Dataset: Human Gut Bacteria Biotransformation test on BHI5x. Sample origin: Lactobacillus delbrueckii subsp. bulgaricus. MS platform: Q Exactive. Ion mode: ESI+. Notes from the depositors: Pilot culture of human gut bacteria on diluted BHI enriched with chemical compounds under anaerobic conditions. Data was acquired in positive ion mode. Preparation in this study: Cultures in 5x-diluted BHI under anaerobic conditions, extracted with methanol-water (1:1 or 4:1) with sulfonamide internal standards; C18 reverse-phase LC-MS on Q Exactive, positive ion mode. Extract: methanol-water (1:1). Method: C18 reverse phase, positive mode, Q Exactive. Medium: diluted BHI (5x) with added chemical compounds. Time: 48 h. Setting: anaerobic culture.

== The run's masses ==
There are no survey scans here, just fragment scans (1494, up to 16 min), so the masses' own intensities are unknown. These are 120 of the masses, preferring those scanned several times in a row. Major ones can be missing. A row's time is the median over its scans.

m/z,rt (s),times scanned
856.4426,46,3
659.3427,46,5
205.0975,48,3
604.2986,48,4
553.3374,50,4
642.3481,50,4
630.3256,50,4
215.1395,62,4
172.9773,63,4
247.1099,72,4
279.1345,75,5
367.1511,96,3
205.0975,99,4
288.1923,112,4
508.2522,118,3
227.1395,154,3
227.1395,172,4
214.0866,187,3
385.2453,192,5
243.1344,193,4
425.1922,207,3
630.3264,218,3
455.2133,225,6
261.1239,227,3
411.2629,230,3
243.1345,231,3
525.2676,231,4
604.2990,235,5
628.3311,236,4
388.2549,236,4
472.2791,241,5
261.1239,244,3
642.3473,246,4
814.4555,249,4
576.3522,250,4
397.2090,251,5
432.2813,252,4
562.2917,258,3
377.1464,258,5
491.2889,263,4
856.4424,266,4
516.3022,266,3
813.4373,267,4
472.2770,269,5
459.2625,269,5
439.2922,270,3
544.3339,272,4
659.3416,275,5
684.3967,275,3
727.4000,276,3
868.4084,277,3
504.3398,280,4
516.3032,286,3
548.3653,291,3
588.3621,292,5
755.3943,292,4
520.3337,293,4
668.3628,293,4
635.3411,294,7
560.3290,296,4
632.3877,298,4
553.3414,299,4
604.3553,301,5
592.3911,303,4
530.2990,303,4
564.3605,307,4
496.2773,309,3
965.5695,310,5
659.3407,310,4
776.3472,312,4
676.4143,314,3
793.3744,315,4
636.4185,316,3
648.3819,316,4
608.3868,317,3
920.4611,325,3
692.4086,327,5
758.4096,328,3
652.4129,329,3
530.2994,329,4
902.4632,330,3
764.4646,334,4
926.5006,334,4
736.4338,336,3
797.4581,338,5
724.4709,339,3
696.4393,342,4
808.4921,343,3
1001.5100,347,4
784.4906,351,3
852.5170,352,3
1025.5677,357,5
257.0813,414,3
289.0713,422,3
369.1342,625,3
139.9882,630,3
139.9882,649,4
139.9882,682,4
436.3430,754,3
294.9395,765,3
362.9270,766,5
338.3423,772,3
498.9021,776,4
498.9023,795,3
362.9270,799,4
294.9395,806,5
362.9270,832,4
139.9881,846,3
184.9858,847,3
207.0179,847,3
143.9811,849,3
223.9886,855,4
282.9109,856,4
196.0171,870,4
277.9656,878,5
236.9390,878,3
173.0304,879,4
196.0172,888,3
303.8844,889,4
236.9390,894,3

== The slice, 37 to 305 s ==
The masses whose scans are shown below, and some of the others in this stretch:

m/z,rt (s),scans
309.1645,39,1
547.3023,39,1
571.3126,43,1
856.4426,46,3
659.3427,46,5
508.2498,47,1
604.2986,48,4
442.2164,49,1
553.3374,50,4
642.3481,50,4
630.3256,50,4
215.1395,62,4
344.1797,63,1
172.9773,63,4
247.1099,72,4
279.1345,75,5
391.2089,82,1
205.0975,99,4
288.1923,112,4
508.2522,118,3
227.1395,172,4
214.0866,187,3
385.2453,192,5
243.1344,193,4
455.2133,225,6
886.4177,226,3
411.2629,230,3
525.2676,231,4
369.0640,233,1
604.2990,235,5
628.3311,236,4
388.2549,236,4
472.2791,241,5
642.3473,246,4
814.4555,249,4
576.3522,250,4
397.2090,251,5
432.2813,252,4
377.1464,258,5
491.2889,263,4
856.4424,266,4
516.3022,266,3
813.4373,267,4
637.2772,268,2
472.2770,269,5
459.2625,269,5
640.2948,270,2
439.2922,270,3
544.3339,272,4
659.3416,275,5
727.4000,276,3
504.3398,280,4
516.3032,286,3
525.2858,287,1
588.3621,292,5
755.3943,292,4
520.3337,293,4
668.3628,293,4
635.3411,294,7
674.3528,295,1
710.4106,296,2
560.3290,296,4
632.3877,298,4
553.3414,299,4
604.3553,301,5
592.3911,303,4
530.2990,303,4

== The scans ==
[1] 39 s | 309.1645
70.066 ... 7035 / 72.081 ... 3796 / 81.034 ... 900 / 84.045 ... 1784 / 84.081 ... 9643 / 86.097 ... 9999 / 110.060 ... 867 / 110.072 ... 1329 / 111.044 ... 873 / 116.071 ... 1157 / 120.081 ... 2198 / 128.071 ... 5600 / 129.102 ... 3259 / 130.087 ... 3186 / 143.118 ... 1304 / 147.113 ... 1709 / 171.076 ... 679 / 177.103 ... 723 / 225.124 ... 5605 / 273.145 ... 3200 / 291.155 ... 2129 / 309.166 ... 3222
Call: Losses from the precursor: H2O to 291.155. Small ions: 147.113 C6H15N2O2+, 143.118 C7H15N2O+, 130.087 C6H12NO2+, 129.102 C6H13N2O+, 128.071 C6H10NO2+, 120.081 C8H10N+, 116.071 C5H10NO2+, 111.044 C6H7O2+, 110.072 C5H8N3+, 110.060 C6H8NO+, 86.097 C5H12N+, 84.081 C5H10N+, 84.045 C4H6NO+, 81.034 C5H5O+, 72.081 C4H10N+, 70.066 C4H8N+.

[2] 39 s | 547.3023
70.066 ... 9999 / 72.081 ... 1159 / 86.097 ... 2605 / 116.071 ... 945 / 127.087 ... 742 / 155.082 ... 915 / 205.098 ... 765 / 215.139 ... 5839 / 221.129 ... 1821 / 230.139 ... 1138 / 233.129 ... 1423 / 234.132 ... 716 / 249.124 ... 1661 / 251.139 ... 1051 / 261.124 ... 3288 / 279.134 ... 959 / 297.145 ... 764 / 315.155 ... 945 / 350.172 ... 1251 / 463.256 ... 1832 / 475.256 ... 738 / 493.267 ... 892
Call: Ranked ion formulas (unconfirmed): C29H43N2O8+, score 0.60. If C29H43N2O8+: assigned product ions: 315.155 C14H23N2O6+, 297.145 C14H21N2O5+, 279.134 C14H19N2O4+, 261.124 C14H17N2O3+, 251.139 C13H19N2O3+, 249.124 C13H17N2O3+, 233.129 C13H17N2O2+, 230.139 C11H20NO4+, 221.129 C12H17N2O2+, 215.139 C10H19N2O3+, 205.098 C11H13N2O2+, 155.082 C7H11N2O2+, 127.087 C6H11N2O+, 116.071 C5H10NO2+, 86.097 C5H12N+, 72.081 C4H10N+, 70.066 C4H8N+.

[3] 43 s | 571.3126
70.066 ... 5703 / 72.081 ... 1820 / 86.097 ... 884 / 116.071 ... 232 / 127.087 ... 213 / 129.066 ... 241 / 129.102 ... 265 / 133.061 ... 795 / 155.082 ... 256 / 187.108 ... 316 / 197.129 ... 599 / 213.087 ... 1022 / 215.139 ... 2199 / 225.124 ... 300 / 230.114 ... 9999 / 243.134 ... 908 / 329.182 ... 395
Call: Small ions: 86.097 C5H12N+, 72.081 C4H10N+, 70.066 C4H8N+.

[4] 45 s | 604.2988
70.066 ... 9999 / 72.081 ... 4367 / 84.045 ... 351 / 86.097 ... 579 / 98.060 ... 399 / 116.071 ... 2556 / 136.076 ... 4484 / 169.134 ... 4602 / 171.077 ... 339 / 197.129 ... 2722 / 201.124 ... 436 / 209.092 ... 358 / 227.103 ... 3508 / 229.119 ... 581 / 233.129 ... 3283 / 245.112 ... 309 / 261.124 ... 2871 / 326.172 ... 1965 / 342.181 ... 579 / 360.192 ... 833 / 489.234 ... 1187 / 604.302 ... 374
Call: Tentatively beta-casochemotide-1, CC(C)C(NC(=O)C1CCCN1C(=O)C(N)Cc1ccc(O)cc1)C(=O)NC(CCC(=O)O)C(=O)N1CCCC1C(=O)O or a related isomer (C29H41N5O9, [M+H]+). Likely class: Polypeptides.
Peaks:
  m/z 604.302 precursor
  m/z 489.234 C24H33N4O7+
  m/z 360.192 C19H26N3O4+
  m/z 342.181 C19H24N3O3+
  m/z 326.172 C15H24N3O5+
  m/z 261.124 C14H17N2O3+
  m/z 233.129 C13H17N2O2+
  m/z 229.119 C10H17N2O4+
  m/z 227.103 C10H15N2O4+
  m/z 201.124 C9H17N2O3+
  m/z 197.129 C10H17N2O2+
  m/z 169.134 C9H17N2O+
  m/z 136.076 C8H10NO+
  m/z 116.071 C5H10NO2+
  m/z 86.097 C5H12N+
  m/z 72.081 C4H10N+
  m/z 70.066 C4H8N+
Possible structures for C29H41N5O9 [M+H]+ (probability):
  beta-casochemotide-1, CC(C)C(NC(=O)C1CCCN1C(=O)C(N)Cc1ccc(O)cc1)C(=O)NC(CCC(=O)O)C(=O)N1CCCC1C(=O)O, p=0.45
  other, p=0.55

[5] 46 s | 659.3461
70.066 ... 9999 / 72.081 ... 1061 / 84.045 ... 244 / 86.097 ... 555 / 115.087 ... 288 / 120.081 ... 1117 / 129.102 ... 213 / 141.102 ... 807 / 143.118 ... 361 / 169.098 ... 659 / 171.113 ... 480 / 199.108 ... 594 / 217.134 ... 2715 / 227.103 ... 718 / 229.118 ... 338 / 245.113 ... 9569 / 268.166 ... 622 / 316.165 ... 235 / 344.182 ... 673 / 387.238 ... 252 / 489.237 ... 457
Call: Small ions: 169.098 C8H13N2O2+, 141.102 C7H13N2O+, 120.081 C8H10N+, 86.097 C5H12N+, 72.081 C4H10N+, 70.066 C4H8N+.

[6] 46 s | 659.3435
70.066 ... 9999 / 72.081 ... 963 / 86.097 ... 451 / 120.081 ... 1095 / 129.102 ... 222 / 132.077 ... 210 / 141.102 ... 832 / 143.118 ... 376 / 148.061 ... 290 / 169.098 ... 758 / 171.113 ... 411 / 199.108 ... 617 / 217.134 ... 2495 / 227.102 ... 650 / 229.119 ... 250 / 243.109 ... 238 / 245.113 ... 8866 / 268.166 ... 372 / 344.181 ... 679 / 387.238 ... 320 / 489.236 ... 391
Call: C32H47N6O9+; most likely C32H46N6O9 as [M+H]+. No structure assigned. This scan alone may not settle the call.
Peaks:
  m/z 344.181 C15H26N3O6+
  m/z 245.113 C10H17N2O5+
  m/z 227.102 C10H15N2O4+
  m/z 217.134 C13H17N2O+
  m/z 199.108 C9H15N2O3+
  m/z 171.113 C8H15N2O2+
  m/z 169.098 C8H13N2O2+
  m/z 141.102 C7H13N2O+
  m/z 120.081 C8H10N+
  m/z 86.097 C5H12N+
  m/z 72.081 C4H10N+
  m/z 70.066 C4H8N+
Possible structures for C32H46N6O9 [M+H]+ (probability):
  CC(NC(=O)C(N)C(C)C)C(=O)N1CCCC1C(=O)NC(Cc1ccccc1)C(=O)N1CCCC1C(=O)NC(CCC(=O)O)C(=O)O, p=0.45
  other, p=0.55

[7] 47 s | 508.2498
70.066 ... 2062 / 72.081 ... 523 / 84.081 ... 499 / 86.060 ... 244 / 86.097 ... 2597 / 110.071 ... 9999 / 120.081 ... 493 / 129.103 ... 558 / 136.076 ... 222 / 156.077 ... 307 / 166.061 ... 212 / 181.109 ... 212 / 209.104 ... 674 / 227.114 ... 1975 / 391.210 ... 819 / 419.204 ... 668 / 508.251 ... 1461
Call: Small ions: 129.103 C6H13N2O+, 110.071 C5H8N3+, 86.097 C5H12N+, 72.081 C4H10N+, 70.066 C4H8N+.

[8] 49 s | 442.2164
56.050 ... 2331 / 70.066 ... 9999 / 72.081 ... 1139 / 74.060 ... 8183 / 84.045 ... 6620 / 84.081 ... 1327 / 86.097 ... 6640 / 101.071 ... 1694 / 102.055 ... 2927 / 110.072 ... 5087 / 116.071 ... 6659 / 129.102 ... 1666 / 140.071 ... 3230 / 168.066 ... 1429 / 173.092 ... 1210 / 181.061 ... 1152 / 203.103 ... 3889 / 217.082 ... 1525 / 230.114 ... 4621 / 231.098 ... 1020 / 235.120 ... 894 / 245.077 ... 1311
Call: Small ions: 173.092 C7H13N2O3+, 168.066 C8H10NO3+, 140.071 C7H10NO2+, 129.102 C6H13N2O+, 116.071 C5H10NO2+, 110.072 C5H8N3+, 102.055 C4H8NO2+, 101.071 C4H9N2O+, 86.097 C5H12N+, 84.081 C5H10N+, 84.045 C4H6NO+, 74.060 C3H8NO+, 72.081 C4H10N+, 70.066 C4H8N+.

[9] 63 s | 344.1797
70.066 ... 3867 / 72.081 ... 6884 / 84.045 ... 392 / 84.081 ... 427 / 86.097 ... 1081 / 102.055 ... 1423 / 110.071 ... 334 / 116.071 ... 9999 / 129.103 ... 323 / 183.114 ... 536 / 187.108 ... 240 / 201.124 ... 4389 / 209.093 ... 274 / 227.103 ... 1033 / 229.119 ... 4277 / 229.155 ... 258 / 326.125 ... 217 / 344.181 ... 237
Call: Small ions: 116.071 C5H10NO2+, 102.055 C4H8NO2+, 86.097 C5H12N+, 72.081 C4H10N+, 70.066 C4H8N+.

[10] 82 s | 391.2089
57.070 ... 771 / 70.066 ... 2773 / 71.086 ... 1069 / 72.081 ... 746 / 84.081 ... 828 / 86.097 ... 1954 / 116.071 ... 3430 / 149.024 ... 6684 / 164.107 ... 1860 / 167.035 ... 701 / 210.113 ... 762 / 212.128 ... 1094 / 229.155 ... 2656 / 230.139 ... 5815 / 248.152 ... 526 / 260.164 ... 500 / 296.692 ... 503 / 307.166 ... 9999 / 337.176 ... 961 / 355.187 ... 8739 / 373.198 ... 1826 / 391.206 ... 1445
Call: C17H31N2O8+; most likely C17H30N2O8 as [M+H]+. No structure assigned. Likely class: Carboxylic acids and derivatives. This scan alone may not settle the call.
Peaks:
  m/z 391.206 precursor
  m/z 373.198 C17H29N2O7+ (loss of H2O)
  m/z 355.187 C17H27N2O6+ (loss of 2 H2O)
  m/z 337.176 C17H25N2O5+ (loss of 3 H2O)
  m/z 307.166 C16H23N2O4+
  m/z 230.139 C11H20NO4+
  m/z 229.155 C11H21N2O3+
  m/z 212.128 C11H18NO3+
  m/z 210.113 C11H16NO3+
  m/z 167.035 C8H7O4+
  m/z 164.107 C10H14NO+
  m/z 149.024 C8H5O3+
  m/z 116.071 C5H10NO2+
  m/z 86.097 C5H12N+
  m/z 84.081 C5H10N+
  m/z 72.081 C4H10N+
  m/z 71.086 C5H11+
  m/z 70.066 C4H8N+
  m/z 57.070 C4H9+
Possible structures for C17H30N2O8 [M+H]+ (probability):
  CC(C)CC(NCC(=O)C(O)C(O)C(O)CO)C(=O)N1CCCC1C(=O)O (in silico), p=0.12
  other, p=0.88

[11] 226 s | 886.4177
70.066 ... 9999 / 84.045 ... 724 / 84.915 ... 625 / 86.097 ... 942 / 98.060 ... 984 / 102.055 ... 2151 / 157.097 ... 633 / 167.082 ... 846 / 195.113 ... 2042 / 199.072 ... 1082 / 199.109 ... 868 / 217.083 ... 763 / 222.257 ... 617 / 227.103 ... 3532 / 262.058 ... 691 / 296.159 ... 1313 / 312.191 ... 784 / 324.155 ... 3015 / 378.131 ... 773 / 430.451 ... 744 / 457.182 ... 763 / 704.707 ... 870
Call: Small ions: 102.055 C4H8NO2+, 98.060 C5H8NO+, 86.097 C5H12N+, 84.045 C4H6NO+, 70.066 C4H8N+.

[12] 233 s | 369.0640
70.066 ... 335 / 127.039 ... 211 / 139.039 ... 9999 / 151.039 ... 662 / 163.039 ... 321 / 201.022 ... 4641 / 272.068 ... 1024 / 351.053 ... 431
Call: Best ion formula, uncertain: C16H17O8S+.
Peaks:
  m/z 351.053 C16H15O7S+ (loss of H2O)
  m/z 272.068 C15H12O5+•
  m/z 201.022 C8H9O4S+
  m/z 151.039 C8H7O3+
  m/z 139.039 C7H7O3+
Possible structures for C16H16O8S [M+H]+ (probability):
  CS(=O)(=O)OC1Cc2c(O)cc(O)cc2OC1c1ccc(O)c(O)c1, p=0.11
  other, p=0.89

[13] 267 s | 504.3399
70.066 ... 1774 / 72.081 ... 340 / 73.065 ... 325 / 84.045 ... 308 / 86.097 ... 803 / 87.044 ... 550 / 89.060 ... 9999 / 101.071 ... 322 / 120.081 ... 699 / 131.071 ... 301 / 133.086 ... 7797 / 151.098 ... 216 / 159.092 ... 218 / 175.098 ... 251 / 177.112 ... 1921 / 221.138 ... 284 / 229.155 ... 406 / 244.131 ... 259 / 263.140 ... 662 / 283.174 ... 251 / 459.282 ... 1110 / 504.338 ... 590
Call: Tentatively CCOCCOCCOCCOCCOCCOCCOCCOCCOCCOCCO (C22H46O11, [M+NH4]+).
Peaks:
  m/z 504.338 precursor
  m/z 459.282 C20H43O11+ (loss of C2H7N)
  m/z 177.112 C8H17O4+
  m/z 133.086 C6H13O3+
  m/z 89.060 C4H9O2+
  m/z 87.044 C4H7O2+
Possible structures for C22H46O11 [M+NH4]+ (probability):
  CCOCCOCCOCCOCCOCCOCCOCCOCCOCCOCCO, p=0.61
  OCCOCCOCCOCCOCCCCOCCOCCOCCOCCOCCO, p=0.03
  other, p=0.36

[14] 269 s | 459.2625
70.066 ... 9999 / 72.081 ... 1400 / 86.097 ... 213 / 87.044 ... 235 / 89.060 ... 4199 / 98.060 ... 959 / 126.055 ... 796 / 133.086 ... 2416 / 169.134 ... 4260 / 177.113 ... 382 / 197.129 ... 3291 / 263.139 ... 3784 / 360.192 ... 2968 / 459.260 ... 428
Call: Best ion formula, uncertain: C24H35N4O5+. This scan alone may not settle the call.
Peaks:
  m/z 459.260 precursor
  m/z 360.192 C19H26N3O4+ (loss of C5H9NO)
  m/z 263.139 C14H19N2O3+
  m/z 197.129 C10H17N2O2+
  m/z 169.134 C9H17N2O+
  m/z 126.055 C6H8NO2+
  m/z 98.060 C5H8NO+
  m/z 72.081 C4H10N+
  m/z 70.066 C4H8N+
Possible structures for C24H34N4O5 [M+H]+ (probability):
  CC(C)C(N)C(=O)N1CCCC1C(=O)N1CCCC1C(=O)NC(Cc1ccccc1)C(=O)O (in silico), p=0.14
  other, p=0.86

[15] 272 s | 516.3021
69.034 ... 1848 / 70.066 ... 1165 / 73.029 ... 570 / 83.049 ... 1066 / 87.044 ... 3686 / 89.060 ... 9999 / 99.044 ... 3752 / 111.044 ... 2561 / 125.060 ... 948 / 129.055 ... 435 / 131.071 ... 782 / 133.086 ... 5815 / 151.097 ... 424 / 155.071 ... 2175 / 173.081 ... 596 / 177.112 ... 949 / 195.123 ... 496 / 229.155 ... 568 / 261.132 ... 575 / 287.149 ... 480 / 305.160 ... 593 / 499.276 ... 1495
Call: Best ion formula, uncertain: C22H46NO12+.
Peaks:
  m/z 499.276 C22H43O12+ (loss of NH3)
  m/z 195.123 C8H19O5+
  m/z 177.112 C8H17O4+
  m/z 173.081 C8H13O4+
  m/z 155.071 C8H11O3+
  m/z 151.097 C6H15O4+
  m/z 133.086 C6H13O3+
  m/z 131.071 C6H11O3+
  m/z 129.055 C6H9O3+
  m/z 125.060 C7H9O2+
  m/z 111.044 C6H7O2+
  m/z 99.044 C5H7O2+
  m/z 89.060 C4H9O2+
  m/z 87.044 C4H7O2+
  m/z 83.049 C5H7O+
  m/z 73.029 C3H5O2+
  m/z 69.034 C4H5O+
Possible structures for C22H42O12 [M+NH4]+ (probability):
  OCCOCCOCCOCCOC1COC2C(OCCOCCOCCOCCO)COC12, p=0.28
  O=C(CCCCC(=O)OCCOCCOCCOCCO)OCCOCCOCCOCCO, p=0.06
  OCCOCCOCCOCCOCCOC1COC2C(OCCOCCOCCO)COC12 (in silico), p=0.03
  other, p=0.63

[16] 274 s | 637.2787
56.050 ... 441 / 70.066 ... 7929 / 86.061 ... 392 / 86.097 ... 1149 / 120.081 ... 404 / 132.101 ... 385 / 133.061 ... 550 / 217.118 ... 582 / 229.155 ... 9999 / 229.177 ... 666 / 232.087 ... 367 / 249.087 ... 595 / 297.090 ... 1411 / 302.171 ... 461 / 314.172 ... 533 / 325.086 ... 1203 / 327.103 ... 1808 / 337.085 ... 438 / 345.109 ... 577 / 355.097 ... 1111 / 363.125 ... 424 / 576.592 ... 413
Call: Best ion formula, uncertain: C26H45N4O12S+.
Peaks:
  m/z 363.125 C10H23N2O12+
  m/z 355.097 C15H19N2O6S+
  m/z 337.085 C15H17N2O5S+
  m/z 327.103 C10H19N2O10+
  m/z 314.172 C14H24N3O5+
  m/z 302.171 C13H24N3O5+
  m/z 249.087 C12H13N2O4+
  m/z 229.155 C11H21N2O3+
  m/z 217.118 C9H17N2O4+
  m/z 133.061 C4H9N2O3+
  m/z 120.081 C8H10N+
  m/z 86.097 C5H12N+
  m/z 70.066 C4H8N+
  m/z 56.050 C3H6N+

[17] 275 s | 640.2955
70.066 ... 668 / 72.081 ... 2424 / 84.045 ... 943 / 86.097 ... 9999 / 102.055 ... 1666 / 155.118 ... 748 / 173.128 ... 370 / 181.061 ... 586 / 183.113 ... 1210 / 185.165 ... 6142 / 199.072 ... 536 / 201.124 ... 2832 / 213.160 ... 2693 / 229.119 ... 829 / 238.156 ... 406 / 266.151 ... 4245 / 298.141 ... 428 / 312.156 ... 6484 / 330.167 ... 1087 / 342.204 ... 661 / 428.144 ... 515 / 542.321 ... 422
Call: C25H47N5O12P+; most likely C25H46N5O12P as [M+H]+. No structure assigned.
Peaks:
  m/z 428.144 C14H27N3O10P+
  m/z 342.204 C14H33NO6P+
  m/z 312.156 C14H22N3O5+
  m/z 298.141 C13H20N3O5+
  m/z 266.151 C13H20N3O3+
  m/z 238.156 C12H20N3O2+
  m/z 229.119 C10H17N2O4+
  m/z 213.160 C11H21N2O2+
  m/z 201.124 C9H17N2O3+
  m/z 199.072 C8H11N2O4+
  m/z 185.165 C10H21N2O+
  m/z 183.113 C9H15N2O2+
  m/z 181.061 C8H9N2O3+
  m/z 155.118 C8H15N2O+
  m/z 102.055 C4H8NO2+
  m/z 86.097 C5H12N+
  m/z 84.045 C4H6NO+
  m/z 72.081 C4H10N+
  m/z 70.066 C4H8N+

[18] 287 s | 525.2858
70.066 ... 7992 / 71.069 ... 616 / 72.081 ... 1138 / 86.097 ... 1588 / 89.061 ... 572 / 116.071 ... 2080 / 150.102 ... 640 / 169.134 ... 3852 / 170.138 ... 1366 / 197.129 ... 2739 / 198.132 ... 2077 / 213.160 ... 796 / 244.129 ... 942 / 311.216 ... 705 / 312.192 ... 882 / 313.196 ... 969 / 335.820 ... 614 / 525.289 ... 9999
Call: Small ions: 169.134 C9H17N2O+, 116.071 C5H10NO2+, 86.097 C5H12N+, 72.081 C4H10N+, 70.066 C4H8N+.

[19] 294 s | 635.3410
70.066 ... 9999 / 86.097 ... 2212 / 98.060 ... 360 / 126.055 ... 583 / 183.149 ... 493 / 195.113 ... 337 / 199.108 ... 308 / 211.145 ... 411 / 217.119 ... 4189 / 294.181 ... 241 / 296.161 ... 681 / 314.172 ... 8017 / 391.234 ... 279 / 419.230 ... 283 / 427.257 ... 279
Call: Best ion formula, uncertain: C30H47N6O9+.
Peaks:
  m/z 314.172 C14H24N3O5+
  m/z 296.161 C14H22N3O4+
  m/z 217.119 C9H17N2O4+
  m/z 211.145 C11H19N2O2+
  m/z 183.149 C10H19N2O+
  m/z 126.055 C6H8NO2+
  m/z 86.097 C5H12N+
  m/z 70.066 C4H8N+

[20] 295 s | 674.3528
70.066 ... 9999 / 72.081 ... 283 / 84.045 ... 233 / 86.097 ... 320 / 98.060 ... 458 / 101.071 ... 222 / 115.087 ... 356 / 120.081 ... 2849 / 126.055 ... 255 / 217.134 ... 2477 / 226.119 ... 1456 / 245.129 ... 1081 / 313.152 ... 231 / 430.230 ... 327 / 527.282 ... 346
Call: Tentatively CC(C)C(NC(=O)C(CO)NC(=O)C(CCC(N)=O)NC(=O)C1CCCN1C(=O)C1CCCN1C(=O)C(N)Cc1ccccc1)C(=O)O or a related isomer (C32H47N7O9, [M+H]+).
Peaks:
  m/z 245.129 C14H17N2O2+
  m/z 226.119 C10H16N3O3+
  m/z 217.134 C13H17N2O+
  m/z 120.081 C8H10N+
  m/z 98.060 C5H8NO+
  m/z 70.066 C4H8N+

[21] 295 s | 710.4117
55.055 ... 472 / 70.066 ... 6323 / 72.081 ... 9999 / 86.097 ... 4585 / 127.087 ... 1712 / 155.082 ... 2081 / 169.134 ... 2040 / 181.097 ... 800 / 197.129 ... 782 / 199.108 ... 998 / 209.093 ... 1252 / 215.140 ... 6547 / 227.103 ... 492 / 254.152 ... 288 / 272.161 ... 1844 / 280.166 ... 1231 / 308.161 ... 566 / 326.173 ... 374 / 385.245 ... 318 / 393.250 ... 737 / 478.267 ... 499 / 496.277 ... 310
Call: [M+H]+ of C33H55N7O10; probably CC(C)CC(NC(=O)C(NC(=O)C1CCCN1C(=O)C(N)CCC(=O)O)C(C)C)C(=O)NCC(=O)N1CCCC1C(=O)NC(C(=O)O)C(C)C or a near isomer.
Peaks:
  m/z 393.250 C20H33N4O4+
  m/z 308.161 C15H22N3O4+
  m/z 280.166 C14H22N3O3+
  m/z 272.161 C12H22N3O4+
  m/z 227.103 C10H15N2O4+
  m/z 215.140 C10H19N2O3+
  m/z 209.093 C10H13N2O3+
  m/z 199.108 C9H15N2O3+
  m/z 197.129 C10H17N2O2+
  m/z 181.097 C9H13N2O2+
  m/z 169.134 C9H17N2O+
  m/z 155.082 C7H11N2O2+
  m/z 127.087 C6H11N2O+
  m/z 86.097 C5H12N+
  m/z 72.081 C4H10N+
  m/z 70.066 C4H8N+
  m/z 55.055 C4H7+

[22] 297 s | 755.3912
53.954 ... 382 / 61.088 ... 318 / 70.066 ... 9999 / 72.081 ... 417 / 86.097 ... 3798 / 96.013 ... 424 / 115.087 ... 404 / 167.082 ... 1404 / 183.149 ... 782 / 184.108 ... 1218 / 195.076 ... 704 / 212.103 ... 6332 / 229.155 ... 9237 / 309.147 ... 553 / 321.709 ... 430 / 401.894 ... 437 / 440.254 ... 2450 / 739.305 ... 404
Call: Small ions: 86.097 C5H12N+, 70.066 C4H8N+.

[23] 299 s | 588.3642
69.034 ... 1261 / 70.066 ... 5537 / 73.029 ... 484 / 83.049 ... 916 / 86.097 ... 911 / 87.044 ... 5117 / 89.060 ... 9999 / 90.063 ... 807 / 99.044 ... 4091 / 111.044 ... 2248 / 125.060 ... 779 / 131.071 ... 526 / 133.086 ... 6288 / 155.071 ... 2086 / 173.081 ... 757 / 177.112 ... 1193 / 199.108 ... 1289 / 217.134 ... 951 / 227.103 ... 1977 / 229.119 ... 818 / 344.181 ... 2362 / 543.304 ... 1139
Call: Small ions: 173.081 C8H13O4+, 155.071 C8H11O3+, 133.086 C6H13O3+, 131.071 C6H11O3+, 125.060 C7H9O2+, 111.044 C6H7O2+, 99.044 C5H7O2+, 89.060 C4H9O2+, 87.044 C4H7O2+, 86.097 C5H12N+, 83.049 C5H7O+, 70.066 C4H8N+, 69.034 C4H5O+.

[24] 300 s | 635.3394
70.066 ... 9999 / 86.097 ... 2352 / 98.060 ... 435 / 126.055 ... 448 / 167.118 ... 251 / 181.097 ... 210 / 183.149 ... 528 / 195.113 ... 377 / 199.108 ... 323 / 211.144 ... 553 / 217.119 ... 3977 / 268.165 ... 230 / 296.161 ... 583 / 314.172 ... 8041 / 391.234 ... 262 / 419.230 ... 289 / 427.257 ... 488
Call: C30H47N6O9+; most likely C30H46N6O9 as [M+H]+. No structure assigned.
Peaks:
  m/z 314.172 C14H24N3O5+
  m/z 296.161 C14H22N3O4+
  m/z 217.119 C9H17N2O4+
  m/z 211.144 C11H19N2O2+
  m/z 183.149 C10H19N2O+
  m/z 126.055 C6H8NO2+
  m/z 98.060 C5H8NO+
  m/z 86.097 C5H12N+
  m/z 70.066 C4H8N+
Possible structures for C30H46N6O9 [M+H]+ (probability):
  CC(C)CC(NC(=O)C1CCCN1C(=O)C1CCC(=O)N1)C(=O)N1CCCC1C(=O)N1CCCC1C(=O)NC(C(=O)O)C(C)O (in silico), p=0.12
  other, p=0.88

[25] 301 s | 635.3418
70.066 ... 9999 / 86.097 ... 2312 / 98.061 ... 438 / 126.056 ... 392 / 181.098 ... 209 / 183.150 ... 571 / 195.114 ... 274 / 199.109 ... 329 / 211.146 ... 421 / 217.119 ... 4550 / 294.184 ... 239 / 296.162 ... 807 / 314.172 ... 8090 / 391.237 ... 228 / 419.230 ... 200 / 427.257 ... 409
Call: C30H47N6O9+; most likely C30H46N6O9 as [M+H]+. No structure assigned.
Peaks:
  m/z 427.257 C20H35N4O6+
  m/z 314.172 C14H24N3O5+
  m/z 217.119 C9H17N2O4+
  m/z 183.150 C10H19N2O+
  m/z 98.061 C5H8NO+
  m/z 86.097 C5H12N+
  m/z 70.066 C4H8N+
Possible structures for C30H46N6O9 [M+H]+ (probability):
  CC(C)CC(NC(=O)C1CCCN1C(=O)C1CCC(=O)N1)C(=O)N1CCCC1C(=O)N1CCCC1C(=O)NC(C(=O)O)C(C)O (in silico), p=0.12
  other, p=0.88

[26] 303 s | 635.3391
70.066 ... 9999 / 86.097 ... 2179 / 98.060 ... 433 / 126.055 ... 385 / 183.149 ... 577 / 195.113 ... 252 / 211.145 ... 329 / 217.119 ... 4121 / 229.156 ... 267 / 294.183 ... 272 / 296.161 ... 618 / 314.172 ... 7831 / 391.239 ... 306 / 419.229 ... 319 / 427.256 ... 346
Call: C30H47N6O9+; most likely C30H46N6O9 as [M+H]+. No structure assigned.
Peaks:
  m/z 314.172 C14H24N3O5+
  m/z 296.161 C14H22N3O4+
  m/z 217.119 C9H17N2O4+
  m/z 183.149 C10H19N2O+
  m/z 98.060 C5H8NO+
  m/z 86.097 C5H12N+
  m/z 70.066 C4H8N+
Possible structures for C30H46N6O9 [M+H]+ (probability):
  CC(C)CC(NC(=O)C1CCCN1C(=O)C1CCC(=O)N1)C(=O)N1CCCC1C(=O)N1CCCC1C(=O)NC(C(=O)O)C(C)O (in silico), p=0.12
  other, p=0.88

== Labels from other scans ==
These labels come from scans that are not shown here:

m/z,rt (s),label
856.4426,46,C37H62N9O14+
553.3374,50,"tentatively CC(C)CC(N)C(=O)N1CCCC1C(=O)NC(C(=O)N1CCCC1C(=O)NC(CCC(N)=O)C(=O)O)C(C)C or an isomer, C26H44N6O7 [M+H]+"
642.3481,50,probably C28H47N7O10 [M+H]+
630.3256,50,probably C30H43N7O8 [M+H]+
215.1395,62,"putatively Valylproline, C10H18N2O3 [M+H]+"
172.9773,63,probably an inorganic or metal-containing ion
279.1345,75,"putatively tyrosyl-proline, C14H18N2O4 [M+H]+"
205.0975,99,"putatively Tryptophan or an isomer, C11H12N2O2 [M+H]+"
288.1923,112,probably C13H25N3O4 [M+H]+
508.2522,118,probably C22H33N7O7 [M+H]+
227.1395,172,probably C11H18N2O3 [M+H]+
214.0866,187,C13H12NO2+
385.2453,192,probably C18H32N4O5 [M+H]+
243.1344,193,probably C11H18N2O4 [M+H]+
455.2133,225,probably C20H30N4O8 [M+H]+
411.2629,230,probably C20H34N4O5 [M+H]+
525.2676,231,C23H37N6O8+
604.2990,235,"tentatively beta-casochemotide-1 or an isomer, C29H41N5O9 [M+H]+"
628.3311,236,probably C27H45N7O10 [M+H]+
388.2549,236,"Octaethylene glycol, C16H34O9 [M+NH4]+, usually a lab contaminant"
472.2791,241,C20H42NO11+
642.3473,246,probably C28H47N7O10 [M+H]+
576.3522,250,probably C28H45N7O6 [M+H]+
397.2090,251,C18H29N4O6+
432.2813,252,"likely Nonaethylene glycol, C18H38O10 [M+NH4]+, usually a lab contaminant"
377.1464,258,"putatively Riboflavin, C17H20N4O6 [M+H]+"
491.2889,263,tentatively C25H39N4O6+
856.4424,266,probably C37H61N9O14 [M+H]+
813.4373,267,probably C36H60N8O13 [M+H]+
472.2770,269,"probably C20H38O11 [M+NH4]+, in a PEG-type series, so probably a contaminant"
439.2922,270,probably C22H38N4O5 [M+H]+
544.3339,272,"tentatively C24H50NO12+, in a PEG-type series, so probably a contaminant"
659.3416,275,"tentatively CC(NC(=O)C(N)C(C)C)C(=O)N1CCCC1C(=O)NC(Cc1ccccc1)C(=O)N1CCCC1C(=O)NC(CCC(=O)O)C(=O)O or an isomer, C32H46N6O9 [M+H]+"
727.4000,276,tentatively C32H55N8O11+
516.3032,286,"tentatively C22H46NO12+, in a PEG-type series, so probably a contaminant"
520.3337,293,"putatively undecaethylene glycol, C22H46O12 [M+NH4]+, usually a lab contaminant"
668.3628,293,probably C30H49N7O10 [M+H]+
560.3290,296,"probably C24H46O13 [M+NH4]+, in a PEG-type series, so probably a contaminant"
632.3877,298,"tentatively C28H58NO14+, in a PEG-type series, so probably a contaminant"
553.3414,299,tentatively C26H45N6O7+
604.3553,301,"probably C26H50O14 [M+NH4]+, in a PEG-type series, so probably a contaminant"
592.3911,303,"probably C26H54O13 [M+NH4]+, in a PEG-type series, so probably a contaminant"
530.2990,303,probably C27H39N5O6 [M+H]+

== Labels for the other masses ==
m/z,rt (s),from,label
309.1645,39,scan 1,unknown
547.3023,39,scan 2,unknown
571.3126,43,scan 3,unknown
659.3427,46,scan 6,probably C32H46N6O9 [M+H]+
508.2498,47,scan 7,unknown
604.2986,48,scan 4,"tentatively beta-casochemotide-1 or an isomer, C29H41N5O9 [M+H]+"
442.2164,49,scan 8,unknown
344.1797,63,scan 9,unknown
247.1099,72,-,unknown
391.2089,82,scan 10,probably C17H30N2O8 [M+H]+
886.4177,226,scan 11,unknown
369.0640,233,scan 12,tentatively C16H17O8S+
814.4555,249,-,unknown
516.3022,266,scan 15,"tentatively C22H46NO12+, in a PEG-type series, so probably a contaminant"
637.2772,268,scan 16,tentatively C26H45N4O12S+
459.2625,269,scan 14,tentatively C24H35N4O5+
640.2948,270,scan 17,probably C25H46N5O12P [M+H]+
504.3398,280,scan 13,"tentatively CCOCCOCCOCCOCCOCCOCCOCCOCCOCCOCCO, C22H46O11 [M+NH4]+, usually a lab contaminant"
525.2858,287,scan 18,unknown
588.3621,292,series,"probably an ethoxylated polymer, in a series 44.026 Da apart in neutral mass"
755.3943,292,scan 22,unknown
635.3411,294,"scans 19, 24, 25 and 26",probably C30H46N6O9 [M+H]+
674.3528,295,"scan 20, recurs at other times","tentatively CC(C)C(NC(=O)C(CO)NC(=O)C(CCC(N)=O)NC(=O)C1CCCN1C(=O)C1CCCN1C(=O)C(N)Cc1ccccc1)C(=O)O or an isomer, C32H47N7O9 [M+H]+ (perhaps background, or a peak's tail)"
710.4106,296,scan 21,"likely CC(C)CC(NC(=O)C(NC(=O)C1CCCN1C(=O)C(N)CCC(=O)O)C(C)C)C(=O)NCC(=O)N1CCCC1C(=O)NC(C(=O)O)C(C)C or an isomer, C33H55N7O10 [M+H]+"